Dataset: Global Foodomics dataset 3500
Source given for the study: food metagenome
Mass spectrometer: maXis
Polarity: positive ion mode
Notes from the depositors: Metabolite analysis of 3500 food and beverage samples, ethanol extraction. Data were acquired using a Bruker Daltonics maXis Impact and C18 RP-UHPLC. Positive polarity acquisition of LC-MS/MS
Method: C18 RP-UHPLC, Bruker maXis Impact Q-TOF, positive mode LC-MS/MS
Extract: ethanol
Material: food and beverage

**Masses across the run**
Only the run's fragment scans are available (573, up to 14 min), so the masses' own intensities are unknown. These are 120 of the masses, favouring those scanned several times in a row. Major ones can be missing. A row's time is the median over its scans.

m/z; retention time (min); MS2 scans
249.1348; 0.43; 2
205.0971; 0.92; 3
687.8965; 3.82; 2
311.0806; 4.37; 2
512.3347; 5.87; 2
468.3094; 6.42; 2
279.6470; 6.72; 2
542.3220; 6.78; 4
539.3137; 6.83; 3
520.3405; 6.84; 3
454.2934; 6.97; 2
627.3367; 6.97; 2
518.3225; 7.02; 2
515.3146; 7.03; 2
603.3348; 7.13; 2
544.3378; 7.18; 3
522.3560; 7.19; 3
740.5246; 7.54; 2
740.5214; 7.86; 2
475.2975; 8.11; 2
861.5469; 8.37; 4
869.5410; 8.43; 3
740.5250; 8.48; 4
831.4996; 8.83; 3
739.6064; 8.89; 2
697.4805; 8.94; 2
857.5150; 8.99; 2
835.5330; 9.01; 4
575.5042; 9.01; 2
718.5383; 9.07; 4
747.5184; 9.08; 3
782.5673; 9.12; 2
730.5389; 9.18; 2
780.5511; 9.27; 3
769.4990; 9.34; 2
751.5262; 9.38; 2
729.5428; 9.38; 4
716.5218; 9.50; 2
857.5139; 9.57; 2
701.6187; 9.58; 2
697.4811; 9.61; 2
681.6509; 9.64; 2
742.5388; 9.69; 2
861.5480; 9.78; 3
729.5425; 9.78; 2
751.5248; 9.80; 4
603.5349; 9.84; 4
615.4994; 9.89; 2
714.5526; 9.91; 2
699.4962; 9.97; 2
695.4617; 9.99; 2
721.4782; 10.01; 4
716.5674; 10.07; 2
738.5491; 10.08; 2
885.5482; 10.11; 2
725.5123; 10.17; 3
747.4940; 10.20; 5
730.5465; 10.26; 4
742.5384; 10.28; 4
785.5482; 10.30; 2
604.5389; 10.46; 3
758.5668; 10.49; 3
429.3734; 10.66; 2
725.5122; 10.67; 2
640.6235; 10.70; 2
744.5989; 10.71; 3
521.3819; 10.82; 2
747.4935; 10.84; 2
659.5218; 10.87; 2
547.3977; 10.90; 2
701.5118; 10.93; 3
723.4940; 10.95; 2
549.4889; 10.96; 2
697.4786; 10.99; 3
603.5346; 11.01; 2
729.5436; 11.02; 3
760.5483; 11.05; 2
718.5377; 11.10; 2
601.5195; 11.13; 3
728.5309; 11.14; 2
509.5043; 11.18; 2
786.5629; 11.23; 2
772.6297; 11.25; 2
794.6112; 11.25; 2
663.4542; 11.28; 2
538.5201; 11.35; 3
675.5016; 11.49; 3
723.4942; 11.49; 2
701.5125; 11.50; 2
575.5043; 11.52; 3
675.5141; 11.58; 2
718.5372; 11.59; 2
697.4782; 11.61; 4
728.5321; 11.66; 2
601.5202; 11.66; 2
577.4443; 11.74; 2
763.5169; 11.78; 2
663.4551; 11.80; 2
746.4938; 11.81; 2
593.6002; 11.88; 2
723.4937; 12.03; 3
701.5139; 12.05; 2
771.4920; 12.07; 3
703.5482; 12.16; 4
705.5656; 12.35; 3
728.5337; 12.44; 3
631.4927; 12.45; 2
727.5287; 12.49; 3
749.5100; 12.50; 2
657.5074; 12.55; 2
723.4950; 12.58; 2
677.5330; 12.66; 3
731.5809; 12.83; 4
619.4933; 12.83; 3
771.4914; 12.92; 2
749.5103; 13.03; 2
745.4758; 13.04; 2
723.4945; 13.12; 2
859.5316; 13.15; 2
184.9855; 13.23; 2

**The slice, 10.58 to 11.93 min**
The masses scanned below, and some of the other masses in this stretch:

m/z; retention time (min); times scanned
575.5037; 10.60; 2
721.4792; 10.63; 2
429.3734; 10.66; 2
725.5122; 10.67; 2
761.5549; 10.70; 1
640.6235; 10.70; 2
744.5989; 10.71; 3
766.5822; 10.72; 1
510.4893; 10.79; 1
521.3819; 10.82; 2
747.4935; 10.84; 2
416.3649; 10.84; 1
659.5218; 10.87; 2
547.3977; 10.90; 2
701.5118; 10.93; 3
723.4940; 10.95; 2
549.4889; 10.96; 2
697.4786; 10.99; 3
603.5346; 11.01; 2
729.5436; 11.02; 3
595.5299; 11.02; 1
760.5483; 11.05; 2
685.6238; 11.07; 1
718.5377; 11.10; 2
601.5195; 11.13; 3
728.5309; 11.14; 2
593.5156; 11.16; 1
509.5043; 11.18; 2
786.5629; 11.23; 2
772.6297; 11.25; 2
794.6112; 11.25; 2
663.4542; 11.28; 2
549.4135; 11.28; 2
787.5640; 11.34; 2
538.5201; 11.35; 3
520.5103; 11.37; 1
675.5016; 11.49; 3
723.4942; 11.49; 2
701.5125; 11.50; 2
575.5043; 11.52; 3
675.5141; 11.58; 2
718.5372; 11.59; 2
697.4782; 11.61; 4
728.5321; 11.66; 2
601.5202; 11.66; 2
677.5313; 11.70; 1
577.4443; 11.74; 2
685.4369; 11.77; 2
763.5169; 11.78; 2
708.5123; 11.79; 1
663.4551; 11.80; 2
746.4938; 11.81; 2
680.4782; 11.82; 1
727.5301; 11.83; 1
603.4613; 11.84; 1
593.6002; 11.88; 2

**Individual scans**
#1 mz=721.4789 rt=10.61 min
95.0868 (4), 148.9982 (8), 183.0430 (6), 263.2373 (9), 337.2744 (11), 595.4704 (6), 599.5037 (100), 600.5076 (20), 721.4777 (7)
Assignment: C39H71NaO8P+; most likely C39H71O8P as [M+Na]+. No structure assigned. (p = 0.87). Likely class: Glycerophospholipids.
Fragment ions: 148.9982 C2H7NaO4P+ | 263.2373 C18H31O+ | 337.2744 C21H37O3+ | 599.5037 C37H68NaO4+ | 721.4777 precursor

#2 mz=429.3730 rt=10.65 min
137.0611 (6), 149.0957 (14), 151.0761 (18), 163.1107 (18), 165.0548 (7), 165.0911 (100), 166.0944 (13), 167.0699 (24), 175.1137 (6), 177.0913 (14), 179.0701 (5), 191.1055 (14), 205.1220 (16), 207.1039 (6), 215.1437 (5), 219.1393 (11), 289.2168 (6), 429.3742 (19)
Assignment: Tentative composition C29H49O2+. (p = 0.58).
Fragment ions: 149.0957 C10H13O+ | 151.0761 C9H11O2+ | 165.0911 C10H13O2+ | 177.0913 C11H13O2+ | 205.1220 C13H17O2+ | 215.1437 C15H19O+ | 219.1393 C14H19O2+ | 289.2168 C19H29O2+ | 429.3742 precursor

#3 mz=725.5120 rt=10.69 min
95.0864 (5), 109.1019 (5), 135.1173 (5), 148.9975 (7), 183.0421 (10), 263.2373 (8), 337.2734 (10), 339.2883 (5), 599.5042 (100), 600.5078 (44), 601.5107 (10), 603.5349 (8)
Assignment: C41H74O8P+; most likely C41H73O8P as [M+H]+. No structure assigned. (p = 0.97).
Fragment ions: 95.0864 C7H11+ | 109.1019 C8H13+ | 135.1173 C10H15+ | 183.0421 C5H12O5P+ | 263.2373 C18H31O+ | 337.2734 C21H37O3+ | 599.5042 C39H67O4+ | 603.5349 C39H71O4+

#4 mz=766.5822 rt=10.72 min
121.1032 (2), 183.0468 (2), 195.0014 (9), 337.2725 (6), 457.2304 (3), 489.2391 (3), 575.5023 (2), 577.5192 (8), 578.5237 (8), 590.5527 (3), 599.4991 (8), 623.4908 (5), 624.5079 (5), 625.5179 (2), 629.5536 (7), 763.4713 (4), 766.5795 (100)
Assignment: Tentatively the lipid HexCer 36:1;O3 (C42H81NO9, [M+Na]+). This ion alone may not settle the call. (p = 0.56).
Fragment ions: 337.2725 C19H38NaO3+ | 575.5023 C35H68NaO4+ | 590.5527 C38H72NO3+ | 623.4908 C37H67O7+ | 624.5079 C33H70NO9+ | 629.5536 C41H73O4+ | 766.5795 precursor

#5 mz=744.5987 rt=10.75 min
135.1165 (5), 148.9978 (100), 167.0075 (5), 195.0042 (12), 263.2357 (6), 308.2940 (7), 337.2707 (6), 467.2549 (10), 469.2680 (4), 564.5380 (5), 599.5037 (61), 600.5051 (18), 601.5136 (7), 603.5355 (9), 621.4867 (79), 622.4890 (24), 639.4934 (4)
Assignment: Comes out with scan 4, and together they fit one molecule, C42H81NO9, as [M+Na]+ there and [M+H]+ here. The ion is then C42H82NO9+.

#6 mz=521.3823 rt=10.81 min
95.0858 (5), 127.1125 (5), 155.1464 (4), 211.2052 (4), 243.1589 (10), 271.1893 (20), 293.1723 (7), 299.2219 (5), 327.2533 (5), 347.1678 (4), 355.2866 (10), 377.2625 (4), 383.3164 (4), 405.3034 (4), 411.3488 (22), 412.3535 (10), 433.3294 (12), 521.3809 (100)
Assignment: C29H54NaO6+; most likely C29H54O6 as [M+Na]+. No structure assigned. (p = 0.97).
Fragment ions: 95.0858 C7H11+ | 127.1125 C8H15O+ | 211.2052 C14H27O+ | 243.1589 C13H23O4+ | 271.1893 C13H28NaO4+ | 293.1723 C15H26NaO4+ | 299.2219 C17H31O4+ | 327.2533 C19H35O4+ | 383.3164 C23H43O4+ | 411.3488 C25H47O4+ | 433.3294 C25H46NaO4+ (C4H8O2 lost) | 521.3809 precursor

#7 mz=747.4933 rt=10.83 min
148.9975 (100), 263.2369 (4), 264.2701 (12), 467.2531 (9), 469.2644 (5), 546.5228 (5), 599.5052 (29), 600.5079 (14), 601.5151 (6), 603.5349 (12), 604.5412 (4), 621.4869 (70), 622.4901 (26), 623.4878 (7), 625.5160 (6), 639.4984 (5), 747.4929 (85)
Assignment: Tentatively CCCCCC=CCC=CCCCCCCCC(=O)OCC(COP(=O)(O)OCC)OC(=O)CCCCCCCC=CCC=CCCCCC or a related isomer (C41H73O8P, [M+Na]+). (p = 0.51). Likely class: Glycerophospholipids.
Fragment ions: 148.9975 C2H7NaO4P+ | 263.2369 C18H31O+ | 467.2531 C23H41NaO6P+ | 599.5052 C39H67O4+ | 625.5160 C39H70NaO4+ | 747.4929 precursor

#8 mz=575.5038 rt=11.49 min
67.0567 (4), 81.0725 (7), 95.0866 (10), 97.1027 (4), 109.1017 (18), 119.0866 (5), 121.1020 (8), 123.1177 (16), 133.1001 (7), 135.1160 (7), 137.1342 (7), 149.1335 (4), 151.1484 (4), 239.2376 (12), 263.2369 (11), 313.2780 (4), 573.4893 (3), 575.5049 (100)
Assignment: Tentative composition C37H67O4+.
Fragment ions: 95.0866 C7H11+ | 109.1017 C8H13+ | 119.0866 C9H11+ | 121.1020 C9H13+ | 123.1177 C9H15+ | 149.1335 C11H17+ | 151.1484 C11H19+ | 239.2376 C16H31O+ | 263.2369 C18H31O+ | 575.5049 precursor

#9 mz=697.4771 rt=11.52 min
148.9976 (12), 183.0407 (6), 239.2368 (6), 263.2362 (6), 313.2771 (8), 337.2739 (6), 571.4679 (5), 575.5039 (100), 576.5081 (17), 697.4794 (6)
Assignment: Tentative composition C37H71NaO8P+. This scan alone may not settle the call. (p = 0.73).
Fragment ions: 148.9976 C2H7NaO4P+ | 239.2368 C16H31O+ | 337.2739 C21H37O3+ | 575.5039 C35H68NaO4+ | 697.4794 precursor
Candidates for C37H71O8P [M+Na]+, with the chance of each: CCCCCCC=CCCCCCCCC(=O)OC(COC(=O)CCCCCCCCCCCCCCC)COP(=O)(O)OCC 0.25 | CCCCCCCCC=CCCCCCCCC(=O)OC(COC(=O)CCCCCCCCCCCCC)COP(=O)(O)OCC 0.03 | none of these 0.72

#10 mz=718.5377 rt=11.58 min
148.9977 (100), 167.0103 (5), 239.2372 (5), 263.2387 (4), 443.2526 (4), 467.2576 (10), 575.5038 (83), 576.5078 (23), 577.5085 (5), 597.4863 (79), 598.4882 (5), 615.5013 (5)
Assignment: Composition C39H77NO8P+; not identified further. (p = 0.93). Likely class: Glycerophospholipids.
Fragment ions: 167.0103 C4H8O5P+ | 239.2372 C16H31O+ | 575.5038 C37H67O4+ | 597.4863 C32H70O7P+ | 615.5013 C39H67O5+

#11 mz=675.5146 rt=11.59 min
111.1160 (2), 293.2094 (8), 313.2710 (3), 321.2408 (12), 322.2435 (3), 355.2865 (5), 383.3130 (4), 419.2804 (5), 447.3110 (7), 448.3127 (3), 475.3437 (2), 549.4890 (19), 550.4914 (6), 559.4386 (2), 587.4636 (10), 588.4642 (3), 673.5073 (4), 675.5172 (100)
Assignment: No annotation.

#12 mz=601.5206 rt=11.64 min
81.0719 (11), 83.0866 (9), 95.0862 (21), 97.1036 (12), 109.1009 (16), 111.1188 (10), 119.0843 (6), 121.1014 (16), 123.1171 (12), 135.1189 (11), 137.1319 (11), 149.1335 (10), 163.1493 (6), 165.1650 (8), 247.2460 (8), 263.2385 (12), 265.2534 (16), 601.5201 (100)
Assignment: Tentative composition C39H69O4+. This spectrum alone may not be enough to confirm it. (p = 0.51).
Fragment ions: 83.0866 C6H11+ | 95.0862 C7H11+ | 109.1009 C8H13+ | 121.1014 C9H13+ | 123.1171 C9H15+ | 137.1319 C10H17+ | 149.1335 C11H17+ | 163.1493 C12H19+ | 165.1650 C12H21+ | 263.2385 C18H31O+ | 265.2534 C18H33O+ | 601.5201 precursor

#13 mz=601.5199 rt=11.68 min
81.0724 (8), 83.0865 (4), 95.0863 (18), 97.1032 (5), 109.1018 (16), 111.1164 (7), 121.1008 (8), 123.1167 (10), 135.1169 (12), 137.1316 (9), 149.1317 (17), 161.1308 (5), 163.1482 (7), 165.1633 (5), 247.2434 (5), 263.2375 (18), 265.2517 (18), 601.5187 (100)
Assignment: C39H69O4+; most likely C39H70O5 as [M+H-H2O]+. No structure assigned. (p = 0.81).
Fragment ions: 83.0865 C6H11+ | 95.0863 C7H11+ | 109.1018 C8H13+ | 111.1164 C8H15+ | 121.1008 C9H13+ | 123.1167 C9H15+ | 135.1169 C10H15+ | 163.1482 C12H19+ | 165.1633 C12H21+ | 247.2434 C18H31+ | 263.2375 C18H31O+ | 601.5187 precursor

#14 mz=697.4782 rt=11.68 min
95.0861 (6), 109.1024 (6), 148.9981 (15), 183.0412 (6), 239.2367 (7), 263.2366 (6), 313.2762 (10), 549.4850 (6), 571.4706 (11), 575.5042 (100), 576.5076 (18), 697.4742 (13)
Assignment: [M+Na]+ of C37H71O8P; probably CCCCCCC=CCCCCCCCC(=O)OC(COC(=O)CCCCCCCCCCCCCCC)COP(=O)(O)OCC or a near isomer. This scan alone may not settle the call. (p = 0.83).
Fragment ions: 95.0861 C7H11+ | 148.9981 C2H7NaO4P+ | 239.2367 C16H31O+ | 263.2366 C18H31O+ | 549.4850 C33H66NaO4+ | 571.4706 C35H64NaO4+ | 575.5042 C35H68NaO4+ | 697.4742 precursor
Candidates for C37H71O8P [M+Na]+, with the chance of each: CCCCCCC=CCCCCCCCC(=O)OC(COC(=O)CCCCCCCCCCCCCCC)COP(=O)(O)OCC 0.39 | CCCCCCCCC=CCCCCCCCC(=O)OC(COC(=O)CCCCCCCCCCCCC)COP(=O)(O)OCC 0.05 | CCCCC=CCCCCCCCC(=O)OC(COC(=O)CCCCCCCCCCCCCCCCC)COP(=O)(O)OCC 0.04 | CCCCCC=CCCCCCCCC(=O)OC(COC(=O)CCCCCCCCCCCCCCCC)COP(=O)(O)OCC 0.03 | none of these 0.49

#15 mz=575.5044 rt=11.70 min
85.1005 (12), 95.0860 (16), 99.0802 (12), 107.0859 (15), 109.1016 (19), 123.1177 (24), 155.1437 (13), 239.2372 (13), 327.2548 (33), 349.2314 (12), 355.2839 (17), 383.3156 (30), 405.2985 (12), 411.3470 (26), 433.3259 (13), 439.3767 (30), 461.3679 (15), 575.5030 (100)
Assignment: Tentative composition C37H67O4+.
Fragment ions: 85.1005 C6H13+ | 95.0860 C7H11+ | 99.0802 C6H11O+ | 107.0859 C8H11+ | 109.1016 C8H13+ | 123.1177 C9H15+ | 155.1437 C10H19O+ | 239.2372 C16H31O+ | 327.2548 C19H35O4+ | 355.2839 C21H39O4+ | 383.3156 C23H43O4+ | 411.3470 C25H47O4+ | 575.5030 precursor

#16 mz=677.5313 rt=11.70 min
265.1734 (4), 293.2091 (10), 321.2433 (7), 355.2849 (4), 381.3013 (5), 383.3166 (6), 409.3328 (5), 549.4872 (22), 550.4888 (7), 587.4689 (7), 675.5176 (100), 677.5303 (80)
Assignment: Tentative composition C39H74NaO7+.

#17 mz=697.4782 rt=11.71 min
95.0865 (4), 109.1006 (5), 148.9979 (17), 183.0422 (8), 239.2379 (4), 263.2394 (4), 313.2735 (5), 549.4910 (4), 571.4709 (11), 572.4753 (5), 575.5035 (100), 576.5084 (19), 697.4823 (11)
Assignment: [M+Na]+ of C37H71O8P; probably CCCCCCC=CCCCCCCCC(=O)OC(COC(=O)CCCCCCCCCCCCCCC)COP(=O)(O)OCC or a near isomer. (p = 0.85). Likely class: Glycerophospholipids. This scan alone may not settle the call.
Fragment ions: 95.0865 C7H11+ | 109.1006 C8H13+ | 148.9979 C2H7NaO4P+ | 239.2379 C16H31O+ | 313.2735 C19H37O3+ | 571.4709 C35H64NaO4+ | 575.5035 C35H68NaO4+ | 697.4823 precursor
Candidates for C37H71O8P [M+Na]+, with the chance of each: CCCCCCC=CCCCCCCCC(=O)OC(COC(=O)CCCCCCCCCCCCCCC)COP(=O)(O)OCC 0.39 | CCCCCCCCC=CCCCCCCCC(=O)OC(COC(=O)CCCCCCCCCCCCC)COP(=O)(O)OCC 0.05 | CCCCC=CCCCCCCCC(=O)OC(COC(=O)CCCCCCCCCCCCCCCCC)COP(=O)(O)OCC 0.04 | CCCCCC=CCCCCCCCC(=O)OC(COC(=O)CCCCCCCCCCCCCCCC)COP(=O)(O)OCC 0.03 | none of these 0.49

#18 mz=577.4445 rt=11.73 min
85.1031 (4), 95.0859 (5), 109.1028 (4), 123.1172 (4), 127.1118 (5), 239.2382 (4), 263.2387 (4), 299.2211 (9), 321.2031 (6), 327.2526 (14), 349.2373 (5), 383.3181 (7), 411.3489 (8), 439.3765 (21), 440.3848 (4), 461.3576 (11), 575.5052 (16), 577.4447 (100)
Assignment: C33H62NaO6+; most likely C33H62O6 as [M+Na]+. No structure assigned.

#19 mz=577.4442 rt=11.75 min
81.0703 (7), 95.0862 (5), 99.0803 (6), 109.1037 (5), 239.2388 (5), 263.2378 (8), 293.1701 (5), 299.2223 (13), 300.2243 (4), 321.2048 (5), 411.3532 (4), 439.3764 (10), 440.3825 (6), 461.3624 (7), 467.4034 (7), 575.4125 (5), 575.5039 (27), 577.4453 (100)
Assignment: C33H62NaO6+; most likely C33H62O6 as [M+Na]+. No structure assigned.

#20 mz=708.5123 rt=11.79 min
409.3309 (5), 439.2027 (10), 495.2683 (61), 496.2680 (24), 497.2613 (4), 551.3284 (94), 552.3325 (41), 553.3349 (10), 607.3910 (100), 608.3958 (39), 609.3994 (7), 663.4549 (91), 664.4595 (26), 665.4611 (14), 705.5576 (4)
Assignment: Neutral losses: C2H7N to 663.4549. Candidate ion formulas, none certain: C44H71NO4P+ 0.16.

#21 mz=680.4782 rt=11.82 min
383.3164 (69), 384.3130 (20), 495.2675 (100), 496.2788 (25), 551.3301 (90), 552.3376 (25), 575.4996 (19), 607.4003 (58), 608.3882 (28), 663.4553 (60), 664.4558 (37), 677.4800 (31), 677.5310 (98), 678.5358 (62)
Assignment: Tentative composition C42H67NO4P+.

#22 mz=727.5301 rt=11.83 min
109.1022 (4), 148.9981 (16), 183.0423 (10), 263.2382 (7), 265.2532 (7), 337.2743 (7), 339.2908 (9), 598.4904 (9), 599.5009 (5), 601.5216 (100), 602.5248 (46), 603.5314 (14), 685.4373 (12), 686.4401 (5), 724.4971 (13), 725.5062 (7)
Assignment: Tentatively CCCCCC=CCC=CCCCCCCCC(=O)OC(COC(=O)CCCCCCCC=CCCCCCCCC)COP(=O)(O)OCC or a related isomer (C41H75O8P, [M+H]+). (p = 0.60).
Fragment ions: 109.1022 C8H13+ | 183.0423 C5H12O5P+ | 263.2382 C18H31O+ | 265.2532 C18H33O+ | 337.2743 C21H37O3+ | 339.2908 C21H39O3+ | 601.5216 C39H69O4+

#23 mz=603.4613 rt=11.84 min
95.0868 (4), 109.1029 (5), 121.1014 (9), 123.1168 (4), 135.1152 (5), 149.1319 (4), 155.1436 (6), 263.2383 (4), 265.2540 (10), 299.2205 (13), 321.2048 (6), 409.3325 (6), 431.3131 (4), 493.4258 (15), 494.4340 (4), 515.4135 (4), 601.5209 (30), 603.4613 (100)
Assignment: Tentative composition C35H64NaO6+. (p = 0.87). Likely class: Glycerolipids. This scan alone may not settle the call.
Fragment ions: 121.1014 C9H13+ | 123.1168 C9H15+ | 149.1319 C11H17+ | 155.1436 C10H19O+ | 263.2383 C18H31O+ | 265.2540 C18H33O+ | 299.2205 C15H32NaO4+ | 321.2048 C17H30NaO4+ | 409.3325 C25H45O4+ | 431.3131 C25H44NaO4+ | 493.4258 C31H57O4+ | 603.4613 precursor

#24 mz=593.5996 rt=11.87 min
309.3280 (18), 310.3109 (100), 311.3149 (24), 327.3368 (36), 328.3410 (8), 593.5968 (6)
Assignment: [M+H]+ of C38H76N2O2; probably CCCCCCCCCCCCCCCCCC(=O)NCCNC(=O)CCCCCCCCCCCCCCCCC or a near isomer. (p = 0.75). Likely class: Fatty Acyls.
Fragment ions: 309.3280 C20H41N2+ | 310.3109 C20H40NO+ | 327.3368 C20H43N2O+ | 593.5968 precursor

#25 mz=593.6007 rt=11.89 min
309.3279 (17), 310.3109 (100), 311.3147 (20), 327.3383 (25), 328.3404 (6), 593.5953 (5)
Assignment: [M+H]+ of C38H76N2O2; probably CCCCCCCCCCCCCCCCCC(=O)NCCNC(=O)CCCCCCCCCCCCCCCCC or a near isomer. (p = 0.75). Likely class: Fatty Acyls.
Fragment ions: 309.3279 C20H41N2+ | 310.3109 C20H40NO+ | 327.3383 C20H43N2O+ | 593.5953 precursor

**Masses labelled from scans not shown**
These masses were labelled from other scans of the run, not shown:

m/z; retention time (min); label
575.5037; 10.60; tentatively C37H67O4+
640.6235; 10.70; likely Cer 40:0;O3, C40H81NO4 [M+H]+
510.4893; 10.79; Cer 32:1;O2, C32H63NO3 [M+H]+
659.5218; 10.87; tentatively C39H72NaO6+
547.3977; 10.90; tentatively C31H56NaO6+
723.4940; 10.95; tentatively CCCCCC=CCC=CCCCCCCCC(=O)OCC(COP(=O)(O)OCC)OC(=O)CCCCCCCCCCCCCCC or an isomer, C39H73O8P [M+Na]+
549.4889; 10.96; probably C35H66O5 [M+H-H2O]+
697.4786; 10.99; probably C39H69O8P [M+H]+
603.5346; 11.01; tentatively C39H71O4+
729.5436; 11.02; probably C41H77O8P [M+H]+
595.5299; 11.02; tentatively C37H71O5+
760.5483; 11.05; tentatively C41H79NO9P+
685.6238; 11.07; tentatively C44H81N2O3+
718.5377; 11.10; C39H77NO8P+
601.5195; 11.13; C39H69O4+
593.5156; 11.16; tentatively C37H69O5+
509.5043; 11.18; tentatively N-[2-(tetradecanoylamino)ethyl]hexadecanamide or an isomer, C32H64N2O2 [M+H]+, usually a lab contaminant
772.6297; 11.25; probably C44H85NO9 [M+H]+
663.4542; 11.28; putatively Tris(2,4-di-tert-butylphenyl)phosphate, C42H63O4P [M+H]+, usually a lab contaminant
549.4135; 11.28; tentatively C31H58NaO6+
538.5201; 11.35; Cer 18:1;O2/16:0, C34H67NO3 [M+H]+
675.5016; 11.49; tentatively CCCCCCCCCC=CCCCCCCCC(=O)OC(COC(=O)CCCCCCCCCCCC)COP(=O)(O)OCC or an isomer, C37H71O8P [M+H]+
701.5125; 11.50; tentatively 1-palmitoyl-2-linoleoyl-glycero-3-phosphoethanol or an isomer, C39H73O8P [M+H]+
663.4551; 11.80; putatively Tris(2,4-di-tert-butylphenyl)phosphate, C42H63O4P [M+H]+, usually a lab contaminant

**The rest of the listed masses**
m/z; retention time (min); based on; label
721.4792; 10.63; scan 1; probably C39H71O8P [M+Na]+
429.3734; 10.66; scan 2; tentatively C29H49O2+
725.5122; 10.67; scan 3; probably C41H73O8P [M+H]+
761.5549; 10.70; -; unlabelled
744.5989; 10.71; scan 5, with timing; probably [M+H]+ of the molecule that gives 766.5822 (tentatively HexCer 36:1;O3)
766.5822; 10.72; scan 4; tentatively HexCer 36:1;O3, C42H81NO9 [M+Na]+
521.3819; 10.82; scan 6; probably C29H54O6 [M+Na]+
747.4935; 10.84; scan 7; tentatively CCCCCC=CCC=CCCCCCCCC(=O)OCC(COP(=O)(O)OCC)OC(=O)CCCCCCCC=CCC=CCCCCC or an isomer, C41H73O8P [M+Na]+
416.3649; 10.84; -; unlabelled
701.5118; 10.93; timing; probably [M+H]+ of the molecule that gives 723.4940 (C39H73O8P)
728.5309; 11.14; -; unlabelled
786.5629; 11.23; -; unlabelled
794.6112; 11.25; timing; probably [M+Na]+ of the molecule that gives 772.6297 (C44H85NO9)
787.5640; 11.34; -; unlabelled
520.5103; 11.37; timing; probably [M+H-H2O]+ of the molecule that gives 538.5201 (Cer 18:1;O2/16:0)
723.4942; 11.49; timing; probably [M+Na]+ of the molecule that gives 701.5125 (C39H73O8P)
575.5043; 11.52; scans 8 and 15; tentatively C37H67O4+
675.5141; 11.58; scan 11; unlabelled
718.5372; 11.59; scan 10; C39H77NO8P+
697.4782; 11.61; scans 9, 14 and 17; likely CCCCCCC=CCCCCCCCC(=O)OC(COC(=O)CCCCCCCCCCCCCCC)COP(=O)(O)OCC or an isomer, C37H71O8P [M+Na]+
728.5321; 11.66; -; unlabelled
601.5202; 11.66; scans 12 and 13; probably C39H70O5 [M+H-H2O]+
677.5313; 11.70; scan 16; tentatively C39H74NaO7+
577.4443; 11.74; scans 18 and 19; probably C33H62O6 [M+Na]+
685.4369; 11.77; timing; probably [M+Na]+ of the molecule that gives 663.4551 (putatively Tris(2,4-di-tert-butylphenyl)phosphate), usually a lab contaminant
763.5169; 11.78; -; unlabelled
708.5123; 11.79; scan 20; unlabelled
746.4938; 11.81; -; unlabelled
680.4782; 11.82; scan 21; tentatively C42H67NO4P+
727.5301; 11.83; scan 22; tentatively CCCCCC=CCC=CCCCCCCCC(=O)OC(COC(=O)CCCCCCCC=CCCCCCCCC)COP(=O)(O)OCC or an isomer, C41H75O8P [M+H]+
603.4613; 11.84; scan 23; tentatively C35H64NaO6+
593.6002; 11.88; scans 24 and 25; likely CCCCCCCCCCCCCCCCCC(=O)NCCNC(=O)CCCCCCCCCCCCCCCCC or an isomer, C38H76N2O2 [M+H]+, usually a lab contaminant

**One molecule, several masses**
- At 10.72 min, 2 masses probably come from one molecule, tentatively HexCer 36:1;O3 (C42H81NO9): 766.5822 [M+Na]+ and 744.5989 [M+H]+.
- At 10.95 min, 2 masses probably come from one molecule, tentatively CCCCCC=CCC=CCCCCCCCC(=O)OCC(COP(=O)(O)OCC)OC(=O)CCCCCCCCCCCCCCC or an isomer (C39H73O8P): 723.4940 [M+Na]+ and 701.5118 [M+H]+.
- At 11.25 min, 2 masses probably come from one molecule, C44H85NO9: 772.6297 [M+H]+ and 794.6112 [M+Na]+.
- At 11.35 min, 2 masses probably come from one molecule, Cer 18:1;O2/16:0 (C34H67NO3): 538.5201 [M+H]+ and 520.5103 [M+H-H2O]+.
- At 11.50 min, 2 masses probably come from one molecule, tentatively 1-palmitoyl-2-linoleoyl-glycero-3-phosphoethanol or an isomer (C39H73O8P): 701.5125 [M+H]+ and 723.4942 [M+Na]+.
- At 11.80 min, 2 masses probably come from one molecule, putatively Tris(2,4-di-tert-butylphenyl)phosphate (C42H63O4P), usually a lab contaminant: 663.4551 [M+H]+ and 685.4369 [M+Na]+.